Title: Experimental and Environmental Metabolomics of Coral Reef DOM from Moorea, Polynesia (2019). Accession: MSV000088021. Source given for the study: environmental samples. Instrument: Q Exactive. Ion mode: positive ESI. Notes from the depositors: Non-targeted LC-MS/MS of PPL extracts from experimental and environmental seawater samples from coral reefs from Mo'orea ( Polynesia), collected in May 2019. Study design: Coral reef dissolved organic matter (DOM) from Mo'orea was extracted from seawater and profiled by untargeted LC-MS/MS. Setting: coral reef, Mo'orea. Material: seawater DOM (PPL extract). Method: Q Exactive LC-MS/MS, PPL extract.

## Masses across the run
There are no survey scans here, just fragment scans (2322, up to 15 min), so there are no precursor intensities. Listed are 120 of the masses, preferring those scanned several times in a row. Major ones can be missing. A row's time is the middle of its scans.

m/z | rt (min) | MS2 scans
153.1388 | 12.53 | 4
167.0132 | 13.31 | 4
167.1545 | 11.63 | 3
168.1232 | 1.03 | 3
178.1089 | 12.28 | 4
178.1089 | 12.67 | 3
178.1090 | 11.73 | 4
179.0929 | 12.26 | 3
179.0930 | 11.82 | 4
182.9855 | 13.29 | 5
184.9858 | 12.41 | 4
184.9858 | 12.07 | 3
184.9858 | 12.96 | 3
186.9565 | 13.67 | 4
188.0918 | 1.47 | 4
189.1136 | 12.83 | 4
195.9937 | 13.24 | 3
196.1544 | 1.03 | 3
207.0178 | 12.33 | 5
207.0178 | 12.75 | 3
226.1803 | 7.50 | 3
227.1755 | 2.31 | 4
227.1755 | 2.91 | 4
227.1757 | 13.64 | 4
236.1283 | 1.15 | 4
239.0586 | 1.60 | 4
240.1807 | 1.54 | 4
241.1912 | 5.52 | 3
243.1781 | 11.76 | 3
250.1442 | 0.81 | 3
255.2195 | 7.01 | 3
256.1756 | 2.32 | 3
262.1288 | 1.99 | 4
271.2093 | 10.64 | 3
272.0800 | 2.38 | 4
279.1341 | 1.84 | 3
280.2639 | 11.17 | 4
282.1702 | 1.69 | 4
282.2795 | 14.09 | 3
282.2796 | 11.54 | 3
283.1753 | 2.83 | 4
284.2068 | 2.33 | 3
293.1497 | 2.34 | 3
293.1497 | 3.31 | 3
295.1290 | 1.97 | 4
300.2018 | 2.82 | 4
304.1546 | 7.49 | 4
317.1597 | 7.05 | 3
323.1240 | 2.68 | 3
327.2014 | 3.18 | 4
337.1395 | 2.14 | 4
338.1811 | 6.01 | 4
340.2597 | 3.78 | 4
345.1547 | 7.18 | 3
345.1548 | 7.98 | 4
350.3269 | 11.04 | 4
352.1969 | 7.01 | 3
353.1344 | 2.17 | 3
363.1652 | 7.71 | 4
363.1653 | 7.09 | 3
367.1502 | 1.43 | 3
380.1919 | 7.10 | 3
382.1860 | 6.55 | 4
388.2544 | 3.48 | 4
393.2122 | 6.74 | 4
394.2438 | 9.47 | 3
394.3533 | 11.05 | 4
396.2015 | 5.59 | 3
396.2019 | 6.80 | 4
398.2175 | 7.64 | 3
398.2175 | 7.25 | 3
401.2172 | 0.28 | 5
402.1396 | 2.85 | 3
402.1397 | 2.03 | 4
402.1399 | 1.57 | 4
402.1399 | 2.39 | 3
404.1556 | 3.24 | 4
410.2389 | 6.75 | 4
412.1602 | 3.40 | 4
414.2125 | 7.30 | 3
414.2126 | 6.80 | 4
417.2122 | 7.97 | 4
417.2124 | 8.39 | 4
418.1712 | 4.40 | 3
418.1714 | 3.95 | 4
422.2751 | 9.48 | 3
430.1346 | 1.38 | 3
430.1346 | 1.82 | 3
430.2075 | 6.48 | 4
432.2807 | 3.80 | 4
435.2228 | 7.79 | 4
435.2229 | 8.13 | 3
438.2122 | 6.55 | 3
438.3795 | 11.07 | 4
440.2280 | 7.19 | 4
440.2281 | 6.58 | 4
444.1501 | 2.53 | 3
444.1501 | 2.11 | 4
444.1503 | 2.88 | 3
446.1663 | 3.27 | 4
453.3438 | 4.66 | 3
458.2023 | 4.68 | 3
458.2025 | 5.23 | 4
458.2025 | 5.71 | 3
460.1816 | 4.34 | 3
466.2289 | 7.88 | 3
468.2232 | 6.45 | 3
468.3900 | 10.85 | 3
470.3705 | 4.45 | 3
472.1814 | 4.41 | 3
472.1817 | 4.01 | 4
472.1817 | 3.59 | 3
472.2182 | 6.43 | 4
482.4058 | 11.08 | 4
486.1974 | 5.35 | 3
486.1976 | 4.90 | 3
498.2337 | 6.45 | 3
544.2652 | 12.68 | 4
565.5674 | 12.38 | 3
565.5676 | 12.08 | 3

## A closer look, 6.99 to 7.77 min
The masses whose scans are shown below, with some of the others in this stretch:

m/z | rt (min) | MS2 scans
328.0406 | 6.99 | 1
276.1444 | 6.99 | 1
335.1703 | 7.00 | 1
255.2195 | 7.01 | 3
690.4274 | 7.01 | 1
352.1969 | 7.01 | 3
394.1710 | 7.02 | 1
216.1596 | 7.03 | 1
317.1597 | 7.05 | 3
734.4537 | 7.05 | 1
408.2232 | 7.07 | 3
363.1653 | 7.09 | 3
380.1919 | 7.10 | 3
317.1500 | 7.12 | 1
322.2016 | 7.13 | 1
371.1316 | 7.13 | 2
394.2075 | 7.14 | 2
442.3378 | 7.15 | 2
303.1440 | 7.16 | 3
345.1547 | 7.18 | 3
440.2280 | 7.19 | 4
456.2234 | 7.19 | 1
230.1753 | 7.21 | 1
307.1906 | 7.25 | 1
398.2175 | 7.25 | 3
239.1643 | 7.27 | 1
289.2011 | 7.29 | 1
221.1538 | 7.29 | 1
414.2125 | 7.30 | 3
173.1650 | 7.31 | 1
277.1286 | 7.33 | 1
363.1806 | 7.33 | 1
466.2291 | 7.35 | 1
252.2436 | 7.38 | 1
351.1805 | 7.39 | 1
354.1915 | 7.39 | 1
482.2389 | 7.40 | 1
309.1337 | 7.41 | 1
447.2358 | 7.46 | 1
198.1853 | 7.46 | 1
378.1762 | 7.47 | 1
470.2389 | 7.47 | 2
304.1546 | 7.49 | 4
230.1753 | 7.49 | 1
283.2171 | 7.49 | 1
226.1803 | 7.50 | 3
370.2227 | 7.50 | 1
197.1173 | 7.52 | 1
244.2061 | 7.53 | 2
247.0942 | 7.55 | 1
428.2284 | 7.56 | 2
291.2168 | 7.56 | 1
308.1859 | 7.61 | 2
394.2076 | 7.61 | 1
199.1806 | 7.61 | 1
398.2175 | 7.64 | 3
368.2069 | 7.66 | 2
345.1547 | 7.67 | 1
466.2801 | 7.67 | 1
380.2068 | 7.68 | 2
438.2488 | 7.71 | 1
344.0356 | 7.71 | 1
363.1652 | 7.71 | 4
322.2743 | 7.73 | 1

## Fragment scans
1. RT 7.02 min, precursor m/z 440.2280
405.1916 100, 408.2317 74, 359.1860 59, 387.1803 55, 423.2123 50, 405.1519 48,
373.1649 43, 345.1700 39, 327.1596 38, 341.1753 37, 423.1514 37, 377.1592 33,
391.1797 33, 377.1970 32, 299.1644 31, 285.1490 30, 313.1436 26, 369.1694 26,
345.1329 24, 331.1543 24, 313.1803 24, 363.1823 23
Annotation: Ion C22H34NO8+, likely [M+NH4]+ of C22H30O8; structure open.
Peak formulas, by exact mass: m/z 405.1916 C22H29O7+ loss of H2O + NH3 | m/z 387.1803 C22H27O6+ loss of 2 H2O + NH3 | m/z 377.1970 C21H29O6+ loss of CH5NO2 | m/z 377.1592 C20H25O7+ | m/z 373.1649 C21H25O6+ | m/z 369.1694 C22H25O5+ | m/z 359.1860 C21H27O5+ | m/z 345.1700 C20H25O5+ | m/z 345.1329 C19H21O6+ | m/z 341.1753 C21H25O4+ | m/z 331.1543 C19H23O5+ | m/z 327.1596 C20H23O4+ | m/z 313.1803 C20H25O3+ | m/z 313.1436 C19H21O4+ | m/z 299.1644 C19H23O3+

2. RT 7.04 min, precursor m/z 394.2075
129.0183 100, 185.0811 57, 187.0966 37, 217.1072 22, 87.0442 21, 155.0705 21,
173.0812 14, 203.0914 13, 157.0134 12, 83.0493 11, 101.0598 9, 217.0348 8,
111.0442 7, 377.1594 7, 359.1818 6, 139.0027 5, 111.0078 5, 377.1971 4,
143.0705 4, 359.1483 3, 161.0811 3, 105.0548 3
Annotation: Ion C17H32NO9+, likely [M+NH4]+ of C17H28O9; structure open.
Peak formulas, by exact mass: m/z 217.1072 C10H17O5+ loss of C7H15NO4 | m/z 203.0914 C9H15O5+ loss of C8H17NO4 | m/z 187.0966 C9H15O4+ | m/z 185.0811 C9H13O4+ | m/z 173.0812 C8H13O4+ | m/z 157.0134 C6H5O5+ | m/z 155.0705 C8H11O3+ | m/z 143.0705 C7H11O3+ | m/z 129.0183 C5H5O4+ | m/z 111.0442 C6H7O2+ | m/z 111.0078 C5H3O3+ | m/z 101.0598 C5H9O2+ | m/z 87.0442 C4H7O2+ | m/z 83.0493 C5H7O+

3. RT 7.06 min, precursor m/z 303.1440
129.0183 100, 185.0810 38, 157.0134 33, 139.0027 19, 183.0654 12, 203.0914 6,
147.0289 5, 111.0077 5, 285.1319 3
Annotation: Composition C14H23O7+; not identified further. Class: Carboxylic acids and derivatives.
Peak formulas, by exact mass: m/z 203.0914 C9H15O5+ loss of C5H8O2 | m/z 185.0810 C9H13O4+ loss of C5H10O3 | m/z 183.0654 C9H11O4+ loss of C5H12O3 | m/z 157.0134 C6H5O5+ loss of C8H18O2 | m/z 147.0289 C5H7O5+ loss of C9H16O2 | m/z 129.0183 C5H5O4+ loss of C9H18O3 | m/z 111.0077 C5H3O3+ loss of C9H20O4

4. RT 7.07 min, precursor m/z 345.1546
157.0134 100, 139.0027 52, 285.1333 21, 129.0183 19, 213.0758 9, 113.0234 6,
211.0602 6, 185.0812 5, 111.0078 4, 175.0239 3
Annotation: Composition C16H25O8+; not identified further. Class: Carboxylic acids and derivatives.
Peak formulas, by exact mass: m/z 285.1333 C14H21O6+ loss of C2H4O2 | m/z 213.0758 C10H13O5+ loss of C6H12O3 | m/z 211.0602 C10H11O5+ loss of C6H14O3 | m/z 185.0812 C9H13O4+ loss of C7H12O4 | m/z 157.0134 C6H5O5+ loss of C10H20O3 | m/z 129.0183 C5H5O4+ | m/z 113.0234 C5H5O3+ | m/z 111.0078 C5H3O3+

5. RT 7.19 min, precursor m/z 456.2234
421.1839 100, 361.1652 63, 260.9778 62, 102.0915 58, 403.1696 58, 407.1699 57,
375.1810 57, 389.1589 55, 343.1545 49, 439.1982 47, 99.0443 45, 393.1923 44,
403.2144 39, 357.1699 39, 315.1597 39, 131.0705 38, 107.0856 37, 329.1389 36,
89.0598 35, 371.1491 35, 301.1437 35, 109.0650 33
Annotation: Composition C22H34NO9+; not identified further.
Peak formulas, by exact mass: m/z 439.1982 C22H31O9+ loss of NH3 | m/z 407.1699 C21H27O8+ | m/z 393.1923 C21H29O7+ loss of CH5NO2 | m/z 389.1589 C21H25O7+ | m/z 375.1810 C21H27O6+ | m/z 371.1491 C21H23O6+ | m/z 361.1652 C20H25O6+ | m/z 357.1699 C21H25O5+ | m/z 343.1545 C20H23O5+ | m/z 329.1389 C19H21O5+ | m/z 315.1597 C19H23O4+ | m/z 131.0705 C6H11O3+ | m/z 109.0650 C7H9O+ | m/z 107.0856 C8H11+ | m/z 99.0443 C5H7O2+ | m/z 89.0598 C4H9O2+

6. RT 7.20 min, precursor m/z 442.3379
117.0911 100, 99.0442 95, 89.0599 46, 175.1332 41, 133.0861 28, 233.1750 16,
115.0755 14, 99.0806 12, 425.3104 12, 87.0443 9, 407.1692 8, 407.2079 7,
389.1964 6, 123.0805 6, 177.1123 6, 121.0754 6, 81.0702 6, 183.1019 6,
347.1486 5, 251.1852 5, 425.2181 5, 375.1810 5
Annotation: Tentatively PPG (7), CC(O)COC(C)COC(C)COC(C)COC(C)COC(C)COC(C)CO or a related isomer (C21H44O8, [M+NH4]+).
Peak formulas, by exact mass: m/z 425.3104 C21H45O8+ loss of NH3 | m/z 251.1852 C12H27O5+ loss of C9H21NO3 | m/z 233.1750 C12H25O4+ | m/z 183.1019 C10H15O3+ | m/z 177.1123 C8H17O4+ | m/z 175.1332 C9H19O3+ | m/z 133.0861 C6H13O3+ | m/z 123.0805 C8H11O+ | m/z 117.0911 C6H13O2+ | m/z 115.0755 C6H11O2+ | m/z 99.0806 C6H11O+ | m/z 99.0442 C5H7O2+ | m/z 89.0599 C4H9O2+ | m/z 87.0443 C4H7O2+ | m/z 81.0702 C6H9+
Chance of each structure for C21H44O8 [M+NH4]+: 0.08 PPG (7), CC(O)COC(C)COC(C)COC(C)COC(C)COC(C)COC(C)CO | 0.03 OCCCOCCCOCCCOCCCOCCCOCCCOCCCO | 0.89 other

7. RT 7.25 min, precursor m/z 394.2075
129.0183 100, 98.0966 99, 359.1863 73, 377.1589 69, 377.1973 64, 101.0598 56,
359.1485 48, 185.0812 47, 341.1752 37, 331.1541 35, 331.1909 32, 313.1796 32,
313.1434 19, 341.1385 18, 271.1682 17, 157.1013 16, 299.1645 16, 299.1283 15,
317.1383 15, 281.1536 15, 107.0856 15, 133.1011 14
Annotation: Tentative composition C17H32NO9+. Much of the strong signal is not assigned to this ion.

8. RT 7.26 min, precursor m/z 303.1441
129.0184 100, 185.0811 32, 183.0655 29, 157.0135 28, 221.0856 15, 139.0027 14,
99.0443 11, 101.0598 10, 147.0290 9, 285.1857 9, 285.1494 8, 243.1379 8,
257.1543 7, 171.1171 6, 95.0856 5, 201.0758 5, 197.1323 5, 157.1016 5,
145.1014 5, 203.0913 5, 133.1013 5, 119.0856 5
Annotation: Ion C14H23O7+, likely [M+H]+ of C14H22O7; structure open. Class: Carboxylic acids and derivatives.
Peak formulas, by exact mass: m/z 203.0913 C9H15O5+ loss of C5H8O2 | m/z 201.0758 C9H13O5+ loss of C5H10O2 | m/z 185.0811 C9H13O4+ loss of C5H10O3 | m/z 183.0655 C9H11O4+ loss of C5H12O3 | m/z 171.1171 C13H15+ | m/z 157.1016 C12H13+ | m/z 157.0135 C6H5O5+ loss of C8H18O2 | m/z 147.0290 C5H7O5+ loss of C9H16O2 | m/z 145.1014 C11H13+ | m/z 133.1013 C10H13+ loss of C4H10O7 | m/z 129.0184 C5H5O4+ loss of C9H18O3 | m/z 119.0856 C9H11+ loss of C5H12O7 | m/z 101.0598 C5H9O2+ | m/z 99.0443 C5H7O2+ | m/z 95.0856 C7H11+

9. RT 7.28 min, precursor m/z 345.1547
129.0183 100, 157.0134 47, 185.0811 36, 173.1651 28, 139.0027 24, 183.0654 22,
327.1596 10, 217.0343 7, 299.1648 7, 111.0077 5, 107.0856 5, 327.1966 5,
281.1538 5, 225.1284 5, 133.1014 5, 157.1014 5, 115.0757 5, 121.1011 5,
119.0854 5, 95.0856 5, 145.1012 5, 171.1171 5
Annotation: Tentative composition C16H25O8+.
Peak formulas, by exact mass: m/z 217.0343 C8H9O7+ loss of C8H16O | m/z 185.0811 C9H13O4+ loss of C7H12O4 | m/z 183.0654 C9H11O4+ loss of C7H14O4 | m/z 171.1171 C13H15+ | m/z 157.1014 C12H13+ | m/z 157.0134 C6H5O5+ loss of C10H20O3 | m/z 145.1012 C11H13+ | m/z 133.1014 C10H13+ | m/z 129.0183 C5H5O4+ | m/z 121.1011 C9H13+ | m/z 119.0854 C9H11+ | m/z 115.0757 C6H11O2+ | m/z 111.0077 C5H3O3+ | m/z 107.0856 C8H11+ | m/z 95.0856 C7H11+

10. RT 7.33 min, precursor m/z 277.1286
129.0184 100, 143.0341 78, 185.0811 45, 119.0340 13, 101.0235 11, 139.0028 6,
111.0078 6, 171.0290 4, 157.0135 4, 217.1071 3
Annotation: [M+H]+ of C12H20O7; best candidate, uncertain: CCCCOC(=O)CC(O)(CC(=O)OC)C(=O)OC. Class: Carboxylic acids and derivatives.
Peak formulas, by exact mass: m/z 185.0811 C9H13O4+ loss of C3H8O3 | m/z 143.0341 C6H7O4+ loss of C6H14O3 | m/z 129.0184 C5H5O4+ loss of C7H16O3 | m/z 119.0340 C4H7O4+ loss of C8H14O3 | m/z 111.0078 C5H3O3+ | m/z 101.0235 C4H5O3+ loss of C8H16O4
Chance of each structure for C12H20O7 [M+H]+: 0.50 CCCCOC(=O)CC(O)(CC(=O)OC)C(=O)OC | 0.50 other

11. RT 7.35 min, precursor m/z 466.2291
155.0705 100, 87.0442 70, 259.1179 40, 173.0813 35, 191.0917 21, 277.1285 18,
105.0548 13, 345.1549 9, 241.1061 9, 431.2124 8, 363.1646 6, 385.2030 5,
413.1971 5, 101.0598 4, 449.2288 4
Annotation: [M+NH4]+ of C20H32O11, probably CC(O)CC(=O)OC(C)CC(=O)OC(C)CC(=O)OC(C)CC(=O)OC(C)CC(=O)O. Class: Carboxylic acids and derivatives.
Peak formulas, by exact mass: m/z 363.1646 C16H27O9+ loss of C4H9NO2 | m/z 345.1549 C16H25O8+ loss of C4H11NO3 | m/z 277.1285 C12H21O7+ loss of C8H15NO4 | m/z 259.1179 C12H19O6+ | m/z 191.0917 C8H15O5+ | m/z 173.0813 C8H13O4+ | m/z 155.0705 C8H11O3+ | m/z 105.0548 C4H9O3+ | m/z 101.0598 C5H9O2+ | m/z 87.0442 C4H7O2+
Chance of each structure for C20H32O11 [M+NH4]+: 0.72 CC(O)CC(=O)OC(C)CC(=O)OC(C)CC(=O)OC(C)CC(=O)OC(C)CC(=O)O | 0.28 other

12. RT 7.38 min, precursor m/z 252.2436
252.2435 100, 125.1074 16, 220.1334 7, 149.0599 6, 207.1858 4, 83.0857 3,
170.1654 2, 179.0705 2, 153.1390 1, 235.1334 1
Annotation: Ion C15H30N3+, likely [M+H]+ of C15H29N3; structure open.
Peak formulas, by exact mass: m/z 252.2435 precursor | m/z 207.1858 C13H23N2+ loss of C2H7N | m/z 170.1654 C9H20N3+ loss of C6H10 | m/z 153.1390 C9H17N2+ loss of C6H13N | m/z 125.1074 C7H13N2+ loss of C8H17N | m/z 83.0857 C6H11+ loss of C9H19N3
Chance of each structure for C15H29N3 [M+H]+: 0.46 2,3-dicyclohexyl-1,1-dimethylguanidine, CN(C)C(=NC1CCCCC1)NC1CCCCC1 | 0.54 other

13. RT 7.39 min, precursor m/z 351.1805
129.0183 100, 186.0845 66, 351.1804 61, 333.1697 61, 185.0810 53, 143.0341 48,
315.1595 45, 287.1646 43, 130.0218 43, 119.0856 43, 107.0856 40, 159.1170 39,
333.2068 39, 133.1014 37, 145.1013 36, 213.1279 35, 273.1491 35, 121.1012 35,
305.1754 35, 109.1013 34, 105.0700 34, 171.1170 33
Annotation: Ion C19H27O6+, likely [M+H]+ of C19H26O6; structure open.
Peak formulas, by exact mass: m/z 351.1804 precursor | m/z 333.1697 C19H25O5+ loss of H2O | m/z 315.1595 C19H23O4+ loss of 2 H2O | m/z 305.1754 C18H25O4+ loss of CH2O2 | m/z 287.1646 C18H23O3+ loss of CH2O2 + H2O | m/z 273.1491 C17H21O3+ loss of C2H6O3 | m/z 213.1279 C15H17O+ loss of C4H10O5 | m/z 185.0810 C9H13O4+ loss of C10H14O2 | m/z 171.1170 C13H15+ loss of C6H12O6 | m/z 159.1170 C12H15+ loss of C7H12O6 | m/z 145.1013 C11H13+ | m/z 143.0341 C6H7O4+ | m/z 133.1014 C10H13+ | m/z 129.0183 C5H5O4+ | m/z 121.1012 C9H13+ | m/z 119.0856 C9H11+ | m/z 109.1013 C8H13+ | m/z 107.0856 C8H11+ | m/z 105.0700 C8H9+

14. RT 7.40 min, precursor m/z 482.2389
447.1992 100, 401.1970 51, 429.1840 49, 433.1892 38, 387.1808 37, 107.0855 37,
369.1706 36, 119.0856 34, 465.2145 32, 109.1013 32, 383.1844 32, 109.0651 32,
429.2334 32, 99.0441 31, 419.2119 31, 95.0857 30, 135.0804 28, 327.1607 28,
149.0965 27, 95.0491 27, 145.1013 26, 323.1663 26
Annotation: Composition C24H36NO9+; not identified further.
Peak formulas, by exact mass: m/z 401.1970 C23H29O6+ | m/z 387.1808 C22H27O6+ | m/z 383.1844 C23H27O5+ | m/z 369.1706 C22H25O5+ | m/z 149.0965 C10H13O+ | m/z 145.1013 C11H13+ | m/z 135.0804 C9H11O+ | m/z 119.0856 C9H11+ | m/z 109.1013 C8H13+ | m/z 109.0651 C7H9O+ | m/z 107.0855 C8H11+ | m/z 99.0441 C5H7O2+ | m/z 95.0857 C7H11+ | m/z 95.0491 C6H7O+

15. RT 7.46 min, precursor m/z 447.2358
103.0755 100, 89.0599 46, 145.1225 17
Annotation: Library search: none. Ranked ion formulas (unconfirmed): C23H36NaO7+ 0.31. Low-mass fragments fit 145.1225 C8H17O2+, 103.0755 C5H11O2+, 89.0599 C4H9O2+.

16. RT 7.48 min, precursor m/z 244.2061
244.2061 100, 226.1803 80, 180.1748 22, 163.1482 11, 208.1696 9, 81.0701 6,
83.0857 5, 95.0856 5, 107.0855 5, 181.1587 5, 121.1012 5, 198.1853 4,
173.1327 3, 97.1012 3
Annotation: Composition C17H26N+; not identified further. A better scan would help confirm this.

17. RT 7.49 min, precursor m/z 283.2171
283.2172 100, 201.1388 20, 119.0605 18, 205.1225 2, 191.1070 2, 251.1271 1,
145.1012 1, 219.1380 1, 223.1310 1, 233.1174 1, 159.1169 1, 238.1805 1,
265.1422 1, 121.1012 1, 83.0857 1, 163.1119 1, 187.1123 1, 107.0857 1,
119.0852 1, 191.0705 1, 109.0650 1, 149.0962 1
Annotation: Ion C19H27N2+, likely [M+H]+ of C19H26N2; structure open.
Peak formulas, by exact mass: m/z 283.2172 precursor | m/z 201.1388 C13H17N2+ loss of C6H10 | m/z 159.1169 C12H15+ loss of C7H12N2 | m/z 145.1012 C11H13+ loss of C8H14N2 | m/z 121.1012 C9H13+ loss of C10H14N2 | m/z 119.0852 C9H11+ loss of C10H16N2 | m/z 119.0605 C7H7N2+ loss of C12H20 | m/z 107.0857 C8H11+ loss of C11H16N2 | m/z 83.0857 C6H11+

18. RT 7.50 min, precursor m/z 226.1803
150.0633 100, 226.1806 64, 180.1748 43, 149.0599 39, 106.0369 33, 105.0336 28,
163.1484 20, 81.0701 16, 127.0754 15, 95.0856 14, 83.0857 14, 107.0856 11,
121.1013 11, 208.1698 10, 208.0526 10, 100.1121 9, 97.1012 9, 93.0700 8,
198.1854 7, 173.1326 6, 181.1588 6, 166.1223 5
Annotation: Composition C13H24NO2+; not identified further. A better scan would help confirm this.
Peak formulas, by exact mass: m/z 226.1806 precursor | m/z 208.1698 C13H22NO+ loss of H2O | m/z 198.1854 C12H24NO+ loss of CO | m/z 181.1588 C12H21O+ loss of CH3NO | m/z 180.1748 C12H22N+ loss of CH2O2 | m/z 173.1326 C13H17+ loss of 2 H2O + NH3 | m/z 166.1223 C10H16NO+ loss of C3H8O | m/z 163.1484 C12H19+ loss of CH5NO2 | m/z 127.0754 C7H11O2+ loss of C6H13N | m/z 121.1013 C9H13+ loss of C4H11NO2 | m/z 107.0856 C8H11+ loss of C5H13NO2 | m/z 105.0336 C7H5O+ | m/z 100.1121 C6H14N+ loss of C7H10O2 | m/z 97.1012 C7H13+ loss of C6H11NO2 | m/z 95.0856 C7H11+ loss of C6H13NO2 | m/z 93.0700 C7H9+ loss of C6H15NO2 | m/z 83.0857 C6H11+ loss of C7H13NO2 | m/z 81.0701 C6H9+ loss of C7H15NO2

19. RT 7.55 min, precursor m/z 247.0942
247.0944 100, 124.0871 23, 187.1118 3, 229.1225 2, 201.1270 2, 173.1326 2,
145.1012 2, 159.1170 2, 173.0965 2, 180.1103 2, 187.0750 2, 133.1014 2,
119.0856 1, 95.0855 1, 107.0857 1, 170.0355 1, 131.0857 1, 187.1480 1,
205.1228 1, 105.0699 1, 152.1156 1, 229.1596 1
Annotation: Ion C12H16NaO4+, likely [M+Na]+ of C12H16O4; structure open.

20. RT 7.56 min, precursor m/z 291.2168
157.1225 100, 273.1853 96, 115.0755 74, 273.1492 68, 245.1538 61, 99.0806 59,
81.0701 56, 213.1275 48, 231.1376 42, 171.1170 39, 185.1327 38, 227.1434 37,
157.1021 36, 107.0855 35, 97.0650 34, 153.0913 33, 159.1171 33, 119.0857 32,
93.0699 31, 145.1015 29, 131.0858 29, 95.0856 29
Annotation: Tentative composition C15H31O5+. A better scan would help confirm this.
Peak formulas, by exact mass: m/z 159.1171 C12H15+ | m/z 157.1225 C9H17O2+ loss of C6H14O3 | m/z 157.1021 C12H13+ | m/z 153.0913 C9H13O2+ | m/z 145.1015 C11H13+ | m/z 131.0858 C10H11+ | m/z 119.0857 C9H11+ | m/z 115.0755 C6H11O2+ loss of C9H20O3 | m/z 107.0855 C8H11+ | m/z 99.0806 C6H11O+ loss of C9H20O4 | m/z 97.0650 C6H9O+ | m/z 95.0856 C7H11+ | m/z 93.0699 C7H9+ | m/z 81.0701 C6H9+

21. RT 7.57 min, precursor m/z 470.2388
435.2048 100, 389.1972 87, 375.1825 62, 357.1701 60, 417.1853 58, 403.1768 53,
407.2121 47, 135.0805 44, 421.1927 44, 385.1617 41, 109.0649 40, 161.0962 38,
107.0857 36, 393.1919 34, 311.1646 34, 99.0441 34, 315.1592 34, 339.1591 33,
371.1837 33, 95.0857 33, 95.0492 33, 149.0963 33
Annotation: Ion C23H36NO9+, likely [M+NH4]+ of C23H32O9; structure open.
Peak formulas, by exact mass: m/z 403.1768 C22H27O7+ | m/z 393.1919 C21H29O7+ loss of C2H7NO2 | m/z 389.1972 C22H29O6+ | m/z 357.1701 C21H25O5+ | m/z 339.1591 C21H23O4+ | m/z 311.1646 C20H23O3+ | m/z 161.0962 C11H13O+ | m/z 149.0963 C10H13O+ | m/z 135.0805 C9H11O+ | m/z 109.0649 C7H9O+ | m/z 107.0857 C8H11+ | m/z 99.0441 C5H7O2+ | m/z 95.0857 C7H11+ | m/z 95.0492 C6H7O+

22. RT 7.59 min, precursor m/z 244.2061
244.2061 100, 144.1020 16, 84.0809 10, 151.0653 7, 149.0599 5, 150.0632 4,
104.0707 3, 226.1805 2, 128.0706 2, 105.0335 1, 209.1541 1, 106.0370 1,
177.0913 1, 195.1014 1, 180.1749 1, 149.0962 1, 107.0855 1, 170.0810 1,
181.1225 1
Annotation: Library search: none. Formula: undetermined. Low-mass fragments fit 84.0809 C5H10N+.

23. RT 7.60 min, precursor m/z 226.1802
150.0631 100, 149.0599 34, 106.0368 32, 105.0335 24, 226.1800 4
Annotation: Composition C13H24NO2+; not identified further. A better scan would help confirm this. Much of the strong signal is not assigned to this ion.

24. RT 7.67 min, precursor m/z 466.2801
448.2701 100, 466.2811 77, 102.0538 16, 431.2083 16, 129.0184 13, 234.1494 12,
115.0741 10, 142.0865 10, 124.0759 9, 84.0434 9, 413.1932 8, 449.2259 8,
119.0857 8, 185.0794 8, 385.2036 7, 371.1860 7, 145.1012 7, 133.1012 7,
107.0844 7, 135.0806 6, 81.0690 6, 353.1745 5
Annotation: Ion C25H40NO7+, likely [M+H]+ of C25H39NO7; structure open.
Peak formulas, by exact mass: m/z 466.2811 precursor | m/z 448.2701 C25H38NO6+ loss of H2O | m/z 371.1860 C22H27O5+ | m/z 353.1745 C22H25O4+ | m/z 234.1494 C14H20NO2+ | m/z 145.1012 C11H13+ | m/z 142.0865 C7H12NO2+ | m/z 135.0806 C9H11O+ | m/z 133.1012 C10H13+ | m/z 129.0184 C5H5O4+ | m/z 124.0759 C7H10NO+ | m/z 119.0857 C9H11+ | m/z 81.0690 C6H9+

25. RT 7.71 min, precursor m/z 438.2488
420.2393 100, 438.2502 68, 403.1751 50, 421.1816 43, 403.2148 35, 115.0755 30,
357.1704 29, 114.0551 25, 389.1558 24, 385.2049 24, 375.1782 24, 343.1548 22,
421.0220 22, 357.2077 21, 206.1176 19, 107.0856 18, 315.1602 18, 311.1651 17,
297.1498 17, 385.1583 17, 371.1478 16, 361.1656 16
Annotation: Tentative composition C23H36NO7+. A better scan would help confirm this.
Peak formulas, by exact mass: m/z 438.2502 precursor | m/z 420.2393 C23H34NO6+ loss of H2O | m/z 361.1656 C20H25O6+ | m/z 357.2077 C22H29O4+ | m/z 357.1704 C21H25O5+ | m/z 343.1548 C20H23O5+ | m/z 311.1651 C20H23O3+ | m/z 206.1176 C12H16NO2+ | m/z 115.0755 C6H11O2+ | m/z 114.0551 C5H8NO2+ | m/z 107.0856 C8H11+

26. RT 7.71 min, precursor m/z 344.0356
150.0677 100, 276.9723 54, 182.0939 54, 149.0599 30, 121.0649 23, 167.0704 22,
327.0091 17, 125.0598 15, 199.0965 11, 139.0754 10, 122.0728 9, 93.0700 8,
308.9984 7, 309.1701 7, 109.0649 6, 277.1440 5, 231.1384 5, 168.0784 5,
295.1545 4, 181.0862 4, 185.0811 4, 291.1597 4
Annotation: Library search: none. Ranked ion formulas (unconfirmed): C14H15ClNO5S+ 0.37. Losses from the precursor: NH3 to 327.0091. Low-mass fragments fit 125.0598 C7H9O2+, 121.0649 C8H9O+, 109.0649 C7H9O+, 93.0700 C7H9+.

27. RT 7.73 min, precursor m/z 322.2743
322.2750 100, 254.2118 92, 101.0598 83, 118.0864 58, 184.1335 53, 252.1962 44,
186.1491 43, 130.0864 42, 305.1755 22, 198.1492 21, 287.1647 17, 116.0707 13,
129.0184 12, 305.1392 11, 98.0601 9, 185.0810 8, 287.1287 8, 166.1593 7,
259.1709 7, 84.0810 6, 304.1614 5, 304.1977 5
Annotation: Ion C20H36NO2+, likely [M+H]+ of C20H35NO2; structure open.
Peak formulas, by exact mass: m/z 322.2750 precursor | m/z 254.2118 C15H28NO2+ loss of C5H8 | m/z 252.1962 C15H26NO2+ loss of C5H10 | m/z 198.1492 C11H20NO2+ loss of C9H16 | m/z 186.1491 C10H20NO2+ loss of C10H16 | m/z 184.1335 C10H18NO2+ loss of C10H18 | m/z 166.1593 C11H20N+ loss of C9H16O2 | m/z 130.0864 C6H12NO2+ loss of C14H24 | m/z 118.0864 C5H12NO2+ | m/z 116.0707 C5H10NO2+ | m/z 101.0598 C5H9O2+ | m/z 98.0601 C5H8NO+ | m/z 84.0810 C5H10N+

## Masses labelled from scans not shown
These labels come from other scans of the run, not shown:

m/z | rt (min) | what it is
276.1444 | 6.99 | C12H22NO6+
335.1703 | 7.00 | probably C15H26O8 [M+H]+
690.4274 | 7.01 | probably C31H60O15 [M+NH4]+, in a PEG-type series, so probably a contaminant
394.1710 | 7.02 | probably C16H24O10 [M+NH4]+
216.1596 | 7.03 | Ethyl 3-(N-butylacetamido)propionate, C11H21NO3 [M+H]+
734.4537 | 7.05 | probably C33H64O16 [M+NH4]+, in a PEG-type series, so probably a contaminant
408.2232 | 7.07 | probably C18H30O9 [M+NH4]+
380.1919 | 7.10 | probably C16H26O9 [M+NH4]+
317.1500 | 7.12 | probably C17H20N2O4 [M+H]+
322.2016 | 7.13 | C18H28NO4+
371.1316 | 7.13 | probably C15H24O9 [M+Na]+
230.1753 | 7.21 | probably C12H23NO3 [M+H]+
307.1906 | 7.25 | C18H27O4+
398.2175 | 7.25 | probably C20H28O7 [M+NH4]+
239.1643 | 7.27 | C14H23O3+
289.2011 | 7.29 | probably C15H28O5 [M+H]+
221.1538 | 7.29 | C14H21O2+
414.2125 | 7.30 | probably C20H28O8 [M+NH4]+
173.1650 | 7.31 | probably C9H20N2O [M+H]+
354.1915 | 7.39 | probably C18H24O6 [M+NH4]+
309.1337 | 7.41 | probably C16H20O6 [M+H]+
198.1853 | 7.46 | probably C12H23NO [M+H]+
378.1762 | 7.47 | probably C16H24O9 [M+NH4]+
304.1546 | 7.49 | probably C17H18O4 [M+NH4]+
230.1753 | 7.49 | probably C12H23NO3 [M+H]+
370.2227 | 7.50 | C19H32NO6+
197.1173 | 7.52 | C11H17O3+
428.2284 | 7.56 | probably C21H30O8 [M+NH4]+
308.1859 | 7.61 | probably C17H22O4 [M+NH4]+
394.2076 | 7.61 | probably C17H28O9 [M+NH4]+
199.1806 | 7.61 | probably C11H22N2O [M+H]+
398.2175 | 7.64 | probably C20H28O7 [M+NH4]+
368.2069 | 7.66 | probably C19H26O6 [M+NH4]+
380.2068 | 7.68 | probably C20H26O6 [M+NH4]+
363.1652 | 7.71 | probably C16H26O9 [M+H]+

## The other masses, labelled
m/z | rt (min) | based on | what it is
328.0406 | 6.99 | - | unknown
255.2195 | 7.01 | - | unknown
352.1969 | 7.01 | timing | probably [M+NH4]+ of the molecule that gives 335.1703 (C15H26O8)
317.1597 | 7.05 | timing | probably [M+H-H2O]+ of the molecule that gives 335.1703 (C15H26O8)
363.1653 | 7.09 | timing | probably [M+H]+ of the molecule that gives 380.1919 (C16H26O9)
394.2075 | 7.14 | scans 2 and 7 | probably C17H28O9 [M+NH4]+
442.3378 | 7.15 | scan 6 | tentatively PPG (7) or an isomer, C21H44O8 [M+NH4]+, usually a lab contaminant
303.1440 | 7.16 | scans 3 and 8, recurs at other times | probably C14H22O7 [M+H]+ (perhaps background, or a peak's tail)
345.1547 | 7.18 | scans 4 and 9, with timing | probably [M+H-H2O]+ of the molecule that gives 380.1919 (C16H26O9)
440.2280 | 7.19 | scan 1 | probably C22H30O8 [M+NH4]+
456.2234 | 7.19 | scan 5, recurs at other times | C22H34NO9+ (perhaps background, or a peak's tail)
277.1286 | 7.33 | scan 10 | tentatively CCCCOC(=O)CC(O)(CC(=O)OC)C(=O)OC, C12H20O7 [M+H]+, usually a lab contaminant
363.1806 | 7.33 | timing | probably [M+H-H2O]+ of the molecule that gives 398.2175 (C20H28O7)
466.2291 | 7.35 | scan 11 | likely CC(O)CC(=O)OC(C)CC(=O)OC(C)CC(=O)OC(C)CC(=O)OC(C)CC(=O)O, C20H32O11 [M+NH4]+
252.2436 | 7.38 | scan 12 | probably C15H29N3 [M+H]+
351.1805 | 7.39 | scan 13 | probably C19H26O6 [M+H]+
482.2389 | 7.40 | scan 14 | C24H36NO9+
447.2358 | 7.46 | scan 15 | unknown
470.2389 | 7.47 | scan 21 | probably C23H32O9 [M+NH4]+
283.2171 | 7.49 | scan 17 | probably C19H26N2 [M+H]+
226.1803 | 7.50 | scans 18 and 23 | probably C13H24NO2+
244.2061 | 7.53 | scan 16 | probably C17H26N+
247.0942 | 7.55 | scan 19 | probably C12H16O4 [M+Na]+
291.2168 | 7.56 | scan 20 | tentatively C15H31O5+
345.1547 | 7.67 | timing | probably [M+H-H2O]+ of the molecule that gives 363.1652 (C16H26O9)
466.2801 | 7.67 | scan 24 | probably C25H39NO7 [M+H]+
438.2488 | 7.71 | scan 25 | tentatively C23H36NO7+
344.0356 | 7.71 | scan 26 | unknown
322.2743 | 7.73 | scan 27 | probably C20H35NO2 [M+H]+

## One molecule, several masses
- At 7.00 min, 3 masses probably come from one molecule, C15H26O8: 335.1703 [M+H]+, 352.1969 [M+NH4]+ and 317.1597 [M+H-H2O]+.
- At 7.10 min, 3 masses probably come from one molecule, C16H26O9: 380.1919 [M+NH4]+, 363.1653 [M+H]+ and 345.1547 [M+H-H2O]+.
- At 7.25 min, 2 masses probably come from one molecule, C20H28O7: 398.2175 [M+NH4]+ and 363.1806 [M+H-H2O]+.
- At 7.71 min, 2 masses probably come from one molecule, C16H26O9: 363.1652 [M+H]+ and 345.1547 [M+H-H2O]+.